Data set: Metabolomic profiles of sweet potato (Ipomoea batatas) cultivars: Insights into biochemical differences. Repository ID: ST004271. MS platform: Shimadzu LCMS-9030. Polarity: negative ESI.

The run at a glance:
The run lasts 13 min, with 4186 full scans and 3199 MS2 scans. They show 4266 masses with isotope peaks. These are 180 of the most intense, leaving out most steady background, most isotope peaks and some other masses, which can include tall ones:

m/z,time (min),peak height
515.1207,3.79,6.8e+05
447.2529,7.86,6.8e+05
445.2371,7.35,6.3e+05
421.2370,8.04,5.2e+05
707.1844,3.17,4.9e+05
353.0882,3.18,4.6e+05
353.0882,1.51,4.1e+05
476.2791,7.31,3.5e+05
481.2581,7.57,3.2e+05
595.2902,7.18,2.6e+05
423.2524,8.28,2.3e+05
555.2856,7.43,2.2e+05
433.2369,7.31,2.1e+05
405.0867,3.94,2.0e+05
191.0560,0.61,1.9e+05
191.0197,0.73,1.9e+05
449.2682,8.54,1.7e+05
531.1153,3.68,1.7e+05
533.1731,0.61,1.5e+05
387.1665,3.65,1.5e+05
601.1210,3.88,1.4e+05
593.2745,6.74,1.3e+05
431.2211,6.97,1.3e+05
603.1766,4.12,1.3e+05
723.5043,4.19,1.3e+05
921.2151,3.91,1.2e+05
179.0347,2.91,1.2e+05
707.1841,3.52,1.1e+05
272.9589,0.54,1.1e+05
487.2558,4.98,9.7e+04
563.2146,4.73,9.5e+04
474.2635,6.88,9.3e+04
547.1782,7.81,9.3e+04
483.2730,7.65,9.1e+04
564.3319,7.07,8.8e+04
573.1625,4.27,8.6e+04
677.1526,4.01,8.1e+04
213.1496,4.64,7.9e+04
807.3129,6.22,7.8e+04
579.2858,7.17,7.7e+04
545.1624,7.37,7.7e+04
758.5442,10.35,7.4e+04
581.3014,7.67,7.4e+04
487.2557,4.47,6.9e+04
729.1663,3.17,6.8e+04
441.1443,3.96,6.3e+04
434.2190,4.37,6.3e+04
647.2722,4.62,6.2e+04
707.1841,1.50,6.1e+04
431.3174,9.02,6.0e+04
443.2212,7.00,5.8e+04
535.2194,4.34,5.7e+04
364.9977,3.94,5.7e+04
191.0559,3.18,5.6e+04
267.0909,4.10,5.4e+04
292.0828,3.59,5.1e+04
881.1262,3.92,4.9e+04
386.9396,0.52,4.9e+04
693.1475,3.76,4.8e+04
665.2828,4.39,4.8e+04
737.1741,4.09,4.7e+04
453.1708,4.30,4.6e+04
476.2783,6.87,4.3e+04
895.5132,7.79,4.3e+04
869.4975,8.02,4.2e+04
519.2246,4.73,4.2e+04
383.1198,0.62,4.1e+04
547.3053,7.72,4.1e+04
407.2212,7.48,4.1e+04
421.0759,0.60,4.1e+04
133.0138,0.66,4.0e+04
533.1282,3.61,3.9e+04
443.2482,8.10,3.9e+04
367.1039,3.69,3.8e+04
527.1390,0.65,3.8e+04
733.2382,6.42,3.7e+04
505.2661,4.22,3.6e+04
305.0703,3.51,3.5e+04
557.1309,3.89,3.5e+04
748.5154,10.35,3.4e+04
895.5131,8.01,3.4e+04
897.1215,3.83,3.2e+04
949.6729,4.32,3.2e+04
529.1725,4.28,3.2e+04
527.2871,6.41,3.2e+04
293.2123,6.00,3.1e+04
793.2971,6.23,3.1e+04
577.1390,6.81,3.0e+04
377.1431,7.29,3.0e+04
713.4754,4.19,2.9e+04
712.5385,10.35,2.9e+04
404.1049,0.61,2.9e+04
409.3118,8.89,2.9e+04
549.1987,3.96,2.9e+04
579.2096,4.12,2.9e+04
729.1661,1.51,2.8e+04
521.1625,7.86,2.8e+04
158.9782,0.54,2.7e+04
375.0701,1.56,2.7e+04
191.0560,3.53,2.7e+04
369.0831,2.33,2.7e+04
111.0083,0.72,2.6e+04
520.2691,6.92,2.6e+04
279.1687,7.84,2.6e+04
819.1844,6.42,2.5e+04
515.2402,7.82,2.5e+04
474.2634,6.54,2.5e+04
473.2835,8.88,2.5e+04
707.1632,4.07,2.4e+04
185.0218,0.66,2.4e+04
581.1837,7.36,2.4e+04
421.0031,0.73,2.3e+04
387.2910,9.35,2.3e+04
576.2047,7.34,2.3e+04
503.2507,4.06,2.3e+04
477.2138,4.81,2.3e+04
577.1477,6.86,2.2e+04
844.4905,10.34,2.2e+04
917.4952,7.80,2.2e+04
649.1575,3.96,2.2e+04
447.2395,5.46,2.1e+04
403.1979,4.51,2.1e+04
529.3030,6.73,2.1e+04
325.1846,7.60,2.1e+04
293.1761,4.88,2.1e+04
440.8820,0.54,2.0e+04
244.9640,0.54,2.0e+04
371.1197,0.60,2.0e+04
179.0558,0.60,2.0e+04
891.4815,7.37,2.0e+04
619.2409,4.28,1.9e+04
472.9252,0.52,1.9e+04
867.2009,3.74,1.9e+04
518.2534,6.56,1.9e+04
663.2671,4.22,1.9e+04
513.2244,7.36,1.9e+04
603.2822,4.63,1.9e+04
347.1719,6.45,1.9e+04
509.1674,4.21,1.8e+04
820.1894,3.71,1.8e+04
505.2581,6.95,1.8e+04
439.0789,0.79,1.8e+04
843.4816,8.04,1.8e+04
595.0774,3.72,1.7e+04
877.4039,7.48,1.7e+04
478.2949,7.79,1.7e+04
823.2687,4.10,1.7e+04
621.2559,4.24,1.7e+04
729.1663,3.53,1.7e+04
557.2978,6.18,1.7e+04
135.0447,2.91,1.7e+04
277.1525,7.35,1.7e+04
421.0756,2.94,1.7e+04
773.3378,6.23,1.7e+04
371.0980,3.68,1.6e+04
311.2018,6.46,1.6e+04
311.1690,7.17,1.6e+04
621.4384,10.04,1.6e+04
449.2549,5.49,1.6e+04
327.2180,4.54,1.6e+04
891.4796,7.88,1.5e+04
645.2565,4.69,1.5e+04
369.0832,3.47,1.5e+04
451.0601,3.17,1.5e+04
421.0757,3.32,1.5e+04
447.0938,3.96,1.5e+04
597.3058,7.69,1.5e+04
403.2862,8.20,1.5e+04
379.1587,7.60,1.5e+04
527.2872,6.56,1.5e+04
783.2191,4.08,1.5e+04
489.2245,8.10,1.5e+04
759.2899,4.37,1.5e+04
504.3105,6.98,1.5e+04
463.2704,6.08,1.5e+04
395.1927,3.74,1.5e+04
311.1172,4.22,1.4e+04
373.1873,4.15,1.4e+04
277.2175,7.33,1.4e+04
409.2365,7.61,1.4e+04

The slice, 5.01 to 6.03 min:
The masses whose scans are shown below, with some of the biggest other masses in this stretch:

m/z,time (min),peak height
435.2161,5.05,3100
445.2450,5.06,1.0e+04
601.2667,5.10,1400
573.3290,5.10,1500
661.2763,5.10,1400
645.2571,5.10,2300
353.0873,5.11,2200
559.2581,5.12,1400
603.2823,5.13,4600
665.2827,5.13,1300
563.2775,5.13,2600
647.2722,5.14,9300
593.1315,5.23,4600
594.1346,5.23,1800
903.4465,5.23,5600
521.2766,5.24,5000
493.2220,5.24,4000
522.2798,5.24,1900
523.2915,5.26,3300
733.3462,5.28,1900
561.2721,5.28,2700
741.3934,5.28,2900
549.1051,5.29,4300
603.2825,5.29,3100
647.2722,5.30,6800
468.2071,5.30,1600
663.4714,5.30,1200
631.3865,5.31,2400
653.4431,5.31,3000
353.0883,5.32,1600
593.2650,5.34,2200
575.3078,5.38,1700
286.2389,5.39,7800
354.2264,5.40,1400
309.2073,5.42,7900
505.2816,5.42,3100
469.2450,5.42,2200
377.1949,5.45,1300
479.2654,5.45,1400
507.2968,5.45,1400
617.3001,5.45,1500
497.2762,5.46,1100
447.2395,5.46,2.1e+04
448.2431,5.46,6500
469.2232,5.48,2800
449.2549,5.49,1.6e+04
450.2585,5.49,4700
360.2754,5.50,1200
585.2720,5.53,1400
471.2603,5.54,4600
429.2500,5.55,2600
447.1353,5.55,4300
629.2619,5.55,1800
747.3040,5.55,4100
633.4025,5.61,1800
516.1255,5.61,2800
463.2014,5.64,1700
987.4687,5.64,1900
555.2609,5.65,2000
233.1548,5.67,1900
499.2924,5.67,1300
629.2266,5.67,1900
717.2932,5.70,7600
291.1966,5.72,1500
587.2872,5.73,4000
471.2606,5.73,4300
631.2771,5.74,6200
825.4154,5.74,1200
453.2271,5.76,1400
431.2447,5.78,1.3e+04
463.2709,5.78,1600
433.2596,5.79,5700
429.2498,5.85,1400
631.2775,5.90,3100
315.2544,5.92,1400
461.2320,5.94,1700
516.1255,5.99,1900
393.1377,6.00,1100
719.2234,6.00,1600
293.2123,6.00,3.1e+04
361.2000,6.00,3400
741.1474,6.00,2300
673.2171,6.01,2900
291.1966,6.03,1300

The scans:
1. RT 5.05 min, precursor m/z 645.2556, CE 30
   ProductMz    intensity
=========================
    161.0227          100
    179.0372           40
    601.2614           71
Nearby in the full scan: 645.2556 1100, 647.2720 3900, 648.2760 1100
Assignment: Best ion formula, uncertain: C33H41O13-. This scan alone may not settle the call. Much of the strong signal is not assigned to this ion.

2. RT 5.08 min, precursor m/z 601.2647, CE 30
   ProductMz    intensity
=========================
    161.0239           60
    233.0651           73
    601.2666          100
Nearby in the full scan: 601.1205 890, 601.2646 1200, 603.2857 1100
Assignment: Best ion formula, uncertain: C32H41O11-. This ion alone may not settle the call.
Annotated peaks: m/z 601.2666 C32H41O11- precursor; m/z 233.0651 C9H13O7-; m/z 161.0239 C9H5O3-

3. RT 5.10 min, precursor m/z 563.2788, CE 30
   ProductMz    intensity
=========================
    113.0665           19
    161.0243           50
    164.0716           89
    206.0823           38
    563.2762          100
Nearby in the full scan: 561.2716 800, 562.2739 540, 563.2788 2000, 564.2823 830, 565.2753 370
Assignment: Best ion formula, uncertain: C30H41O10-. What was isolated is the M+2 isotope of that ion.

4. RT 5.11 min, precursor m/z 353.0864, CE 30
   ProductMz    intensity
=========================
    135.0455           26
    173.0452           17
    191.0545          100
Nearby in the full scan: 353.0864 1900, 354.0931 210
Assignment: Ion formula C16H17O9-; adduct and structure open. This scan alone may not settle the call.

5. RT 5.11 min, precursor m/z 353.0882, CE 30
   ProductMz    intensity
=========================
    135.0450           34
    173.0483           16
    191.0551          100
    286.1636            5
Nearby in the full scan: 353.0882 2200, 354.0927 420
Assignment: [M-H]- of C16H18O9: Chlorogenic Acid, O=C(C=Cc1ccc(O)c(O)c1)OC1CC(O)(C(=O)O)CC(O)C1O, or an isomer much like it. Class: Organooxygen compounds.
Structure candidates for C16H18O9 [M-H]-, most likely first: Chlorogenic Acid, O=C(C=Cc1ccc(O)c(O)c1)OC1CC(O)(C(=O)O)CC(O)C1O, p=43%; other, p=57%
Annotated peaks: m/z 191.0551 C7H11O6-; m/z 135.0450 C8H7O2-

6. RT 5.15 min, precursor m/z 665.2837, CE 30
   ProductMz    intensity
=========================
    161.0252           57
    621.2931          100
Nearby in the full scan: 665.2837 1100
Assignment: Ion formula C33H45O14-; adduct and structure open. Class: Prenol lipids.
Annotated peaks: m/z 621.2931 C32H45O12- loss of CO2

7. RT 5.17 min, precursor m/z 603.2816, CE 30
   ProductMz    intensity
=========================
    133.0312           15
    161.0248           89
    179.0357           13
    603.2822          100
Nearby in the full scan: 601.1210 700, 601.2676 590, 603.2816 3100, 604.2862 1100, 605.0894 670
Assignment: Best ion formula, uncertain: C32H43O11-.
Annotated peaks: m/z 603.2822 C32H43O11- precursor; m/z 161.0248 C9H5O3-

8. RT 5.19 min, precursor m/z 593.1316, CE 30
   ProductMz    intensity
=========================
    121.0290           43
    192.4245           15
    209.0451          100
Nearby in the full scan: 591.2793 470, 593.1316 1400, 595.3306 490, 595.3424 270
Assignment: Likely formula C30H26O13 ([M-H]-, ion C30H25O13-).
Structure candidates for C30H26O13 [M-H]-, most likely first: O=C(O)c1ccc(C(=O)OCCOC(=O)c2ccc(C(=O)OCCOC(=O)c3ccc(C(=O)OCCO)cc3)cc2)cc1, p=29%; other, p=71%
Annotated peaks: m/z 209.0451 C10H9O5-; m/z 121.0290 C7H5O2-

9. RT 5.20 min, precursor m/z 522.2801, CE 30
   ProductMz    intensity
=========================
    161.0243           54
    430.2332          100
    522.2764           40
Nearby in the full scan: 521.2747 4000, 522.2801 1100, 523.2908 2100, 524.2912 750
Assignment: Likely formula C28H42O9 ([M-H]-, ion C28H41O9-). What was isolated is the M+1 isotope of that ion.

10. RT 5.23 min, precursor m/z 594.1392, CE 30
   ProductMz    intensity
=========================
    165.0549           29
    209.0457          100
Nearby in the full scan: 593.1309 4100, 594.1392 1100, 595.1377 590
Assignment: [M-H]- of C25H29N3O12S; best candidate, uncertain: COC(=Cc1ccc(O)c(O)c1)C(=O)OCC1=C(C(=O)O)N2C(=O)C(NC(=O)CCCC(N)C(=O)O)(OC)C2SC1. This scan alone may not settle the call.
Structure candidates for C25H29N3O12S [M-H]-, most likely first: COC(=Cc1ccc(O)c(O)c1)C(=O)OCC1=C(C(=O)O)N2C(=O)C(NC(=O)CCCC(N)C(=O)O)(OC)C2SC1, p=50%; other, p=50%
Annotated peaks: m/z 209.0457 C10H9O5-; m/z 165.0549 C9H9O3-

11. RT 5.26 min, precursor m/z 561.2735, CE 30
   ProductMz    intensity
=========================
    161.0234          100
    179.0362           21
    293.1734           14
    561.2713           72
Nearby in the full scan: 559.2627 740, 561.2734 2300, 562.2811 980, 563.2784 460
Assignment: Likely formula C30H42O10 ([M-H]-, ion C30H41O10-). This scan alone may not settle the call.
Annotated peaks: m/z 561.2713 C30H41O10- precursor; m/z 161.0234 C9H5O3-

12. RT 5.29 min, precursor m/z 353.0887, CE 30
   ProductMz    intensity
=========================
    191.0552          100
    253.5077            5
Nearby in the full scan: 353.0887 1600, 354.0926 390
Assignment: [M-H]- of C16H18O9; best candidate, uncertain: Chlorogenic Acid, O=C(C=Cc1ccc(O)c(O)c1)OC1CC(O)(C(=O)O)CC(O)C1O. This scan alone may not settle the call.
Structure candidates for C16H18O9 [M-H]-, most likely first: Chlorogenic Acid, O=C(C=Cc1ccc(O)c(O)c1)OC1CC(O)(C(=O)O)CC(O)C1O, p=69%; 1-Caffeoylquinic acid, O=C(C=Cc1ccc(O)c(O)c1)OC1(C(=O)O)CC(O)C(O)C(O)C1, p=9%; Cryptochlorogenic acid, O=C(C=Cc1ccc(O)c(O)c1)OC1C(O)CC(O)(C(=O)O)CC1O, p=8%; other, p=14%
Annotated peaks: m/z 191.0552 C7H11O6-

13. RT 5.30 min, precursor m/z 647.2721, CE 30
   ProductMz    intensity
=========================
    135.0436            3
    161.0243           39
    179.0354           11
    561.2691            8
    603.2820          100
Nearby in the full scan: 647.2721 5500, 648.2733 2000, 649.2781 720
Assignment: Likely formula C33H44O13 ([M-H]-, ion C33H43O13-).
Annotated peaks: m/z 603.2820 C32H43O11- loss of CO2; m/z 561.2691 C30H41O10- loss of C3H2O3; m/z 179.0354 C9H7O4-; m/z 161.0243 C9H5O3-

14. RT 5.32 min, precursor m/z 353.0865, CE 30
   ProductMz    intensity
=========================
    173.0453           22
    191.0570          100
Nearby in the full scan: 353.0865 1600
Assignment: Ion formula C16H17O9-; adduct and structure open.

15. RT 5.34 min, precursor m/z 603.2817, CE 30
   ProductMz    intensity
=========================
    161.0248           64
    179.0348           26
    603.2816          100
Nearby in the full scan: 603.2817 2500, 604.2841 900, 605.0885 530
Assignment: Appears at about the same time as scan 13, whose fragments include this mass, so it may be a piece broken off in the ion source. Going by this scan only: Best ion formula, uncertain: C32H43O11-.
Annotated peaks: m/z 603.2816 C32H43O11- precursor; m/z 179.0348 C9H7O4-; m/z 161.0248 C9H5O3-

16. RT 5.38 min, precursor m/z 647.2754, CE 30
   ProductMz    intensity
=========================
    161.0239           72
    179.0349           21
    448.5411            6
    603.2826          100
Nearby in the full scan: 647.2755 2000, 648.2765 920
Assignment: Likely formula C33H44O13 ([M-H]-, ion C33H43O13-).
Annotated peaks: m/z 603.2826 C32H43O11- loss of CO2; m/z 179.0349 C9H7O4-; m/z 161.0239 C9H5O3-

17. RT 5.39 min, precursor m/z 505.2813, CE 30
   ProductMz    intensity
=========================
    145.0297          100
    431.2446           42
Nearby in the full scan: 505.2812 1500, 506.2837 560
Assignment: Best ion formula, uncertain: C28H41O8-. This scan alone may not settle the call.
Annotated peaks: m/z 431.2446 C25H35O6- loss of C3H6O2; m/z 145.0297 C9H5O2-

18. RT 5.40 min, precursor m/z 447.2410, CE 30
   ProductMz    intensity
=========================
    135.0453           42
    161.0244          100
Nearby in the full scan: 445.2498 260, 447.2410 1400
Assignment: Likely formula C25H36O7 ([M-H]-, ion C25H35O7-). This scan alone may not settle the call.
Annotated peaks: m/z 161.0244 C9H5O3-; m/z 135.0453 C8H7O2-

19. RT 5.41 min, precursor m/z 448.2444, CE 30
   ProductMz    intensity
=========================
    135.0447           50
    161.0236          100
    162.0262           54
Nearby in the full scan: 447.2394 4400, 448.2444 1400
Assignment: Best ion formula, uncertain: C25H35O7-. What was isolated is the M+1 isotope of that ion.

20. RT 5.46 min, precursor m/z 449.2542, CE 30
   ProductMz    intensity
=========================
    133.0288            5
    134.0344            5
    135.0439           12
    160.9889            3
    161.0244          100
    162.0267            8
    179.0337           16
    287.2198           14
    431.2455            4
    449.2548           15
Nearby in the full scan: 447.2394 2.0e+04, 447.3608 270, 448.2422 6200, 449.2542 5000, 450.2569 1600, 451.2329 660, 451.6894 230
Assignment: Likely formula C25H38O7 ([M-H]-, ion C25H37O7-). Class: Cinnamic acids and derivatives.
Annotated peaks: m/z 449.2548 C25H37O7- precursor; m/z 431.2455 C25H35O6- loss of H2O; m/z 179.0337 C9H7O4-; m/z 161.0244 C9H5O3-; m/z 133.0288 C8H5O2-

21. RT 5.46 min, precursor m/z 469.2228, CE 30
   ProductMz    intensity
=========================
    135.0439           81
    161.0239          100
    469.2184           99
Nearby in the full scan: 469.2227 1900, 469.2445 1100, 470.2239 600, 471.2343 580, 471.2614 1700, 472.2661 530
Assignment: Appears at about the same time as scan 18, and together they fit one molecule, C25H36O7, as [M-H]- there and [M+Na-2H]- here. The ion is then C25H34NaO7-.
Annotated peaks: m/z 469.2184 C25H34NaO7- precursor; m/z 161.0239 C9H5O3-; m/z 135.0439 C8H7O2-

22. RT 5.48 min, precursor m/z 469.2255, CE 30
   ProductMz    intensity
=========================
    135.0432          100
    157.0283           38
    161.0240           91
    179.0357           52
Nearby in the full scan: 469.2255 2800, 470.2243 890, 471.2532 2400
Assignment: Comes out with scan 18, and the two masses fit one molecule, C25H36O7, as [M-H]- there and [M+Na-2H]- here. Without that clue: Best ion formula, uncertain: C27H33O7-.

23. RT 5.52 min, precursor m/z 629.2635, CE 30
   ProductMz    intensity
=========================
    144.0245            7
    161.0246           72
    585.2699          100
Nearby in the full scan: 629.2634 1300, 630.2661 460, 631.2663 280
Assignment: Best ion formula, uncertain: C34H37N4O8-.
Structure candidates for C34H38N4O8 [M-H]-, most likely first: Brassica napus non-fluorescent chlorophyll catabolite 3, C=CC1=C(C)C(Cc2[nH]c(C3c4[nH]c(Cc5[nH]c(C=O)c(C)c5CCO)c(C)c4C(=O)C3C(=O)O)c(CCC(=O)O)c2C)NC1=O, p=12%; Cittilin A, CCC(C)C1NC(=O)C(N)Cc2ccc(OC)c(c2)-c2cc3cc(c2O)Oc2ccc(cc2)CC(C(=O)O)NC(=O)C(C3)NC1=O, p=4%; other, p=84%
Annotated peaks: m/z 585.2699 C33H37N4O6- loss of CO2; m/z 161.0246 C9H5O3-

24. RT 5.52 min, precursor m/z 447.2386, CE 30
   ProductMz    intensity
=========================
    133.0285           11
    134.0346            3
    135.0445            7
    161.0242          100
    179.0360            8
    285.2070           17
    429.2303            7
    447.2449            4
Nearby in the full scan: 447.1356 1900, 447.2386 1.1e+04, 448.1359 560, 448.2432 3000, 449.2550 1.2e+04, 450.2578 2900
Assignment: Likely formula C25H36O7 ([M-H]-, ion C25H35O7-).
Annotated peaks: m/z 285.2070 C16H29O4-; m/z 161.0242 C9H5O3-; m/z 135.0445 C8H7O2-; m/z 133.0285 C8H5O2-

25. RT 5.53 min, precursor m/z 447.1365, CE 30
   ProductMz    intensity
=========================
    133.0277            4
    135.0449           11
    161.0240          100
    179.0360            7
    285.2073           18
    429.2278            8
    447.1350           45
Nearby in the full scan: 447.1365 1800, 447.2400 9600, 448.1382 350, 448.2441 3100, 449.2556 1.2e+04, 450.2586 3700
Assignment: Formula candidates: C22H25Cl2N4O2- 0.36. The spectrum may be mixed.

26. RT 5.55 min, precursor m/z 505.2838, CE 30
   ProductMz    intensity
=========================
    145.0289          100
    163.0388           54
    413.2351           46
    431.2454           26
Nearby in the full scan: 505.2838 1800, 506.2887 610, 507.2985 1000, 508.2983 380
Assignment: Best ion formula, uncertain: C28H41O8-. This scan alone may not settle the call.
Annotated peaks: m/z 431.2454 C25H35O6- loss of C3H6O2; m/z 163.0388 C9H7O3-; m/z 145.0289 C9H5O2-

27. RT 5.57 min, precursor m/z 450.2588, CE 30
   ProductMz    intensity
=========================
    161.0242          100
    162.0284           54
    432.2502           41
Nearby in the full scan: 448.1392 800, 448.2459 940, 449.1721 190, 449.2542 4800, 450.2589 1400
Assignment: Likely formula C25H38O7 ([M-H]-, ion C25H37O7-). What was isolated is the M+1 isotope of that ion.

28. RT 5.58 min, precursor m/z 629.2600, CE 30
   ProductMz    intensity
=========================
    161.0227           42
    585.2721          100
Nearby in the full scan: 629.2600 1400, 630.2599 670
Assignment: Best ion formula, uncertain: C34H37N4O8-.
Structure candidates for C34H38N4O8 [M-H]-, most likely first: Brassica napus non-fluorescent chlorophyll catabolite 3, C=CC1=C(C)C(Cc2[nH]c(C3c4[nH]c(Cc5[nH]c(C=O)c(C)c5CCO)c(C)c4C(=O)C3C(=O)O)c(CCC(=O)O)c2C)NC1=O, p=12%; Cittilin A, CCC(C)C1NC(=O)C(N)Cc2ccc(OC)c(c2)-c2cc3cc(c2O)Oc2ccc(cc2)CC(C(=O)O)NC(=O)C(C3)NC1=O, p=4%; other, p=84%
Annotated peaks: m/z 585.2721 C33H37N4O6- loss of CO2

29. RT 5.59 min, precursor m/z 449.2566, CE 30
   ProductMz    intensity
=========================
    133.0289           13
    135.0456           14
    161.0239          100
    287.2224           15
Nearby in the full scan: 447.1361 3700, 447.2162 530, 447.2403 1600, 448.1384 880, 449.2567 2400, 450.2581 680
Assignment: Likely formula C25H38O7 ([M-H]-, ion C25H37O7-). Class: Cinnamic acids and derivatives.
Annotated peaks: m/z 287.2224 C16H31O4-; m/z 161.0239 C9H5O3-; m/z 135.0456 C8H7O2-; m/z 133.0289 C8H5O2-

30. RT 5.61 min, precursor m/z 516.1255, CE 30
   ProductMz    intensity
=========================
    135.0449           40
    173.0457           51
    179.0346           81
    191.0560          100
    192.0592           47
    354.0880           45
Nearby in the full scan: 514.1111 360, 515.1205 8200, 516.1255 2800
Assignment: [M-H]- of C25H24O12; best candidate, uncertain: 3,4-di-O-caffeoylquinic acid, O=C(C=Cc1ccc(O)c(O)c1)OC1CC(O)(C(=O)O)CC(O)C1OC(=O)C=Cc1ccc(O)c(O)c1. What was isolated is the M+1 isotope of that ion.

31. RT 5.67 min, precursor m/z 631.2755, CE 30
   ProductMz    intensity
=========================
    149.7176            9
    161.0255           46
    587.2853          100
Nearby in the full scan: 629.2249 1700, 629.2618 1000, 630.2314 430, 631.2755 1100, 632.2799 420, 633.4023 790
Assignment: Best ion formula, uncertain: C33H43O12-.
Annotated peaks: m/z 587.2853 C32H43O10- loss of CO2

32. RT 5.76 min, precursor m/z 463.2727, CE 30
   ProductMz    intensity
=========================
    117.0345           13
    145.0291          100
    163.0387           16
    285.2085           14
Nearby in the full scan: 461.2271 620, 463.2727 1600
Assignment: Best ion formula, uncertain: C26H39O7-.
Annotated peaks: m/z 145.0291 C9H5O2-; m/z 117.0345 C8H5O-

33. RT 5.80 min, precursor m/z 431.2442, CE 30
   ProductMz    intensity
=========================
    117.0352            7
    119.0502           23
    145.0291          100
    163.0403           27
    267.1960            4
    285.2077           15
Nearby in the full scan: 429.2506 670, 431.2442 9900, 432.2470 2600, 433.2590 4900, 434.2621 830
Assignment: Likely formula C25H36O6 ([M-H]-, ion C25H35O6-).
Annotated peaks: m/z 285.2077 C16H29O4-; m/z 163.0403 C9H7O3-; m/z 145.0291 C9H5O2-; m/z 119.0502 C8H7O-; m/z 117.0352 C8H5O-

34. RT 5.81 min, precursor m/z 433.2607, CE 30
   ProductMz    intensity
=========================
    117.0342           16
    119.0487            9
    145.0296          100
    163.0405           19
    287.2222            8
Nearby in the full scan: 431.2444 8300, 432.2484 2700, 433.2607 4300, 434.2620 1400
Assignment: Likely formula C25H38O6 ([M-H]-, ion C25H37O6-).
Structure candidates for C25H38O6 [M-H]-, most likely first: O=C(O)CCCCCCCC(O)CCCCCCCOC(=O)C=Cc1ccc(O)cc1 (in silico), p=4%; O=C(O)CCCCCCCCC(O)CCCCCCOC(=O)C=Cc1ccc(O)cc1 (in silico), p=4%; O=C(O)CCCCCCCCC(CCCCCCO)OC(=O)C=Cc1ccc(O)cc1 (in silico), p=3%; other, p=89%
Annotated peaks: m/z 287.2222 C16H31O4-; m/z 163.0405 C9H7O3-; m/z 145.0296 C9H5O2-; m/z 117.0342 C8H5O-

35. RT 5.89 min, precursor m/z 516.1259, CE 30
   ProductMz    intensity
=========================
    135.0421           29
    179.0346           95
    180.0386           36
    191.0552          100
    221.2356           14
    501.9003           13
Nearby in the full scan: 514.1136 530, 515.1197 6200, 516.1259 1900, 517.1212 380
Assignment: [M-H]- of C25H24O12; best candidate, uncertain: 3,4-di-O-caffeoylquinic acid, O=C(C=Cc1ccc(O)c(O)c1)OC1CC(O)(C(=O)O)CC(O)C1OC(=O)C=Cc1ccc(O)c(O)c1. What was isolated is the M+1 isotope of that ion.

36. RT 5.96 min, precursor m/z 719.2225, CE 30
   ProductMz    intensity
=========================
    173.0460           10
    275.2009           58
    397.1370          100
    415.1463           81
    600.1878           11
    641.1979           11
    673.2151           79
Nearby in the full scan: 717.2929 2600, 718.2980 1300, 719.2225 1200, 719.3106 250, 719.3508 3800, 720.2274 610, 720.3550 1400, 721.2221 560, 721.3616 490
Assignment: Losses from the precursor: CH2O2 to 673.2151. Formula candidates: C45H36O7P- 0.24. The spectrum may be mixed.

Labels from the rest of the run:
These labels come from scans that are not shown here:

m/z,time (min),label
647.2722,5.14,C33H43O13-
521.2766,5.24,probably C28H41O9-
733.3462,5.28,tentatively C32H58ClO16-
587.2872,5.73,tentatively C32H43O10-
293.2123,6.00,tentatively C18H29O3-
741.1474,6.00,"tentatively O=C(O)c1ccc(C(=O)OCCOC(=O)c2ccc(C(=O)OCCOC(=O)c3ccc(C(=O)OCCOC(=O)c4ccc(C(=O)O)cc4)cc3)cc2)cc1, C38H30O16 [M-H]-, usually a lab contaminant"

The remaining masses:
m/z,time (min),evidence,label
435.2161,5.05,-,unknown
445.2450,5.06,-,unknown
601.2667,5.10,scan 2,tentatively C32H41O11-
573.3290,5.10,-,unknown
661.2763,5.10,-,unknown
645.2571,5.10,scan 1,tentatively C33H41O13- (the spectrum may be mixed)
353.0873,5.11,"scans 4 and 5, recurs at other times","Chlorogenic Acid or an isomer, C16H18O9 [M-H]- (perhaps background, or a peak's tail)"
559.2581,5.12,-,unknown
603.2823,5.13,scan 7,tentatively C32H43O11-
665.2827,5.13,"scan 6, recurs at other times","C33H45O14- (perhaps background, or a peak's tail)"
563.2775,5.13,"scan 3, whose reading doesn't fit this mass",unknown
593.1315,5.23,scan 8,probably C30H26O13 [M-H]-
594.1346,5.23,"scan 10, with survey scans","probably an isotope peak of 593.1315, and not the ion that its scan alone suggests"
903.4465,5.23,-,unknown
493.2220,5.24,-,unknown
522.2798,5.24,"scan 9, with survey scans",probably an isotope peak of 521.2766
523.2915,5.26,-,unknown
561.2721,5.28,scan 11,probably C30H42O10 [M-H]-
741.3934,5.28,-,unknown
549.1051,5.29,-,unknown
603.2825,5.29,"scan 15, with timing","C32H43O11-, probably an in-source fragment of the molecule that gives 647.2722 (C33H44O13)"
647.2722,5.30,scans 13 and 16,probably C33H44O13 [M-H]-
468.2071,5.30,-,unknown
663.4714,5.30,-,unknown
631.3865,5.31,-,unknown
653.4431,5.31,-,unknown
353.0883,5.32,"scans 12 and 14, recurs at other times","tentatively Chlorogenic Acid, C16H18O9 [M-H]- (perhaps background, or a peak's tail)"
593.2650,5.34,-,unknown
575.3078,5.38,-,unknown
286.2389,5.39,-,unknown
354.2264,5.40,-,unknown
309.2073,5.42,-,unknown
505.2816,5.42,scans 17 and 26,tentatively C28H41O8-
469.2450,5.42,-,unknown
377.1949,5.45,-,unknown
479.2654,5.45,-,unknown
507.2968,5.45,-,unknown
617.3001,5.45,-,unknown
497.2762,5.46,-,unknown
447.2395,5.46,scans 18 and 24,probably C25H36O7 [M-H]-
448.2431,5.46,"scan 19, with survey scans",probably an isotope peak of 447.2395
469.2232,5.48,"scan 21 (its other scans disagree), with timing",probably [M+Na-2H]- of the molecule that gives 447.2395 (C25H36O7)
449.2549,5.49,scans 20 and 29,probably C25H38O7 [M-H]-
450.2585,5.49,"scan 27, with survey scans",probably an isotope peak of 449.2549
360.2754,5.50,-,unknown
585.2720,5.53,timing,probably an in-source fragment of the molecule that gives 629.2619 (tentatively C34H37N4O8-)
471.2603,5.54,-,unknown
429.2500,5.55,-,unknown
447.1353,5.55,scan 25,unknown
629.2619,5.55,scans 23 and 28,tentatively C34H37N4O8-
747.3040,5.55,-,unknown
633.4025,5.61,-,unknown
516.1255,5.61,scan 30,perhaps an isotope peak of C25H23O12-
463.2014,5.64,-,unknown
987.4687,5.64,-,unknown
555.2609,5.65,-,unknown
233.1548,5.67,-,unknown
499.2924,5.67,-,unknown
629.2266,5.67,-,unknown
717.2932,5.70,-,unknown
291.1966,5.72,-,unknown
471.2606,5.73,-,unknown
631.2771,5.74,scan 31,tentatively C33H43O12-
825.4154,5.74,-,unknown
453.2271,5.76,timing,probably [M+Na-2H]- of the molecule that gives 431.2447 (C25H36O6)
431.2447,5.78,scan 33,probably C25H36O6 [M-H]-
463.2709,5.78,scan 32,tentatively C26H39O7-
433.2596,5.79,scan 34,probably C25H38O6 [M-H]-
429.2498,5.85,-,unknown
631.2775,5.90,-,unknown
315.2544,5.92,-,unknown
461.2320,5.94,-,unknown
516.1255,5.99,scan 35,perhaps an isotope peak of C25H23O12-
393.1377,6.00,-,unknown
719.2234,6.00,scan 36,unknown
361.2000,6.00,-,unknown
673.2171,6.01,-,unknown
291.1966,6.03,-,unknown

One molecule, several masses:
- At 5.30 min, 2 masses probably come from one molecule, C33H44O13: 647.2722 [M-H]- and 603.2825 fragment.
- At 5.46 min, 2 masses probably come from one molecule, C25H36O7: 447.2395 [M-H]- and 469.2232 [M+Na-2H]-.
- At 5.78 min, 2 masses probably come from one molecule, C25H36O6: 431.2447 [M-H]- and 453.2271 [M+Na-2H]-.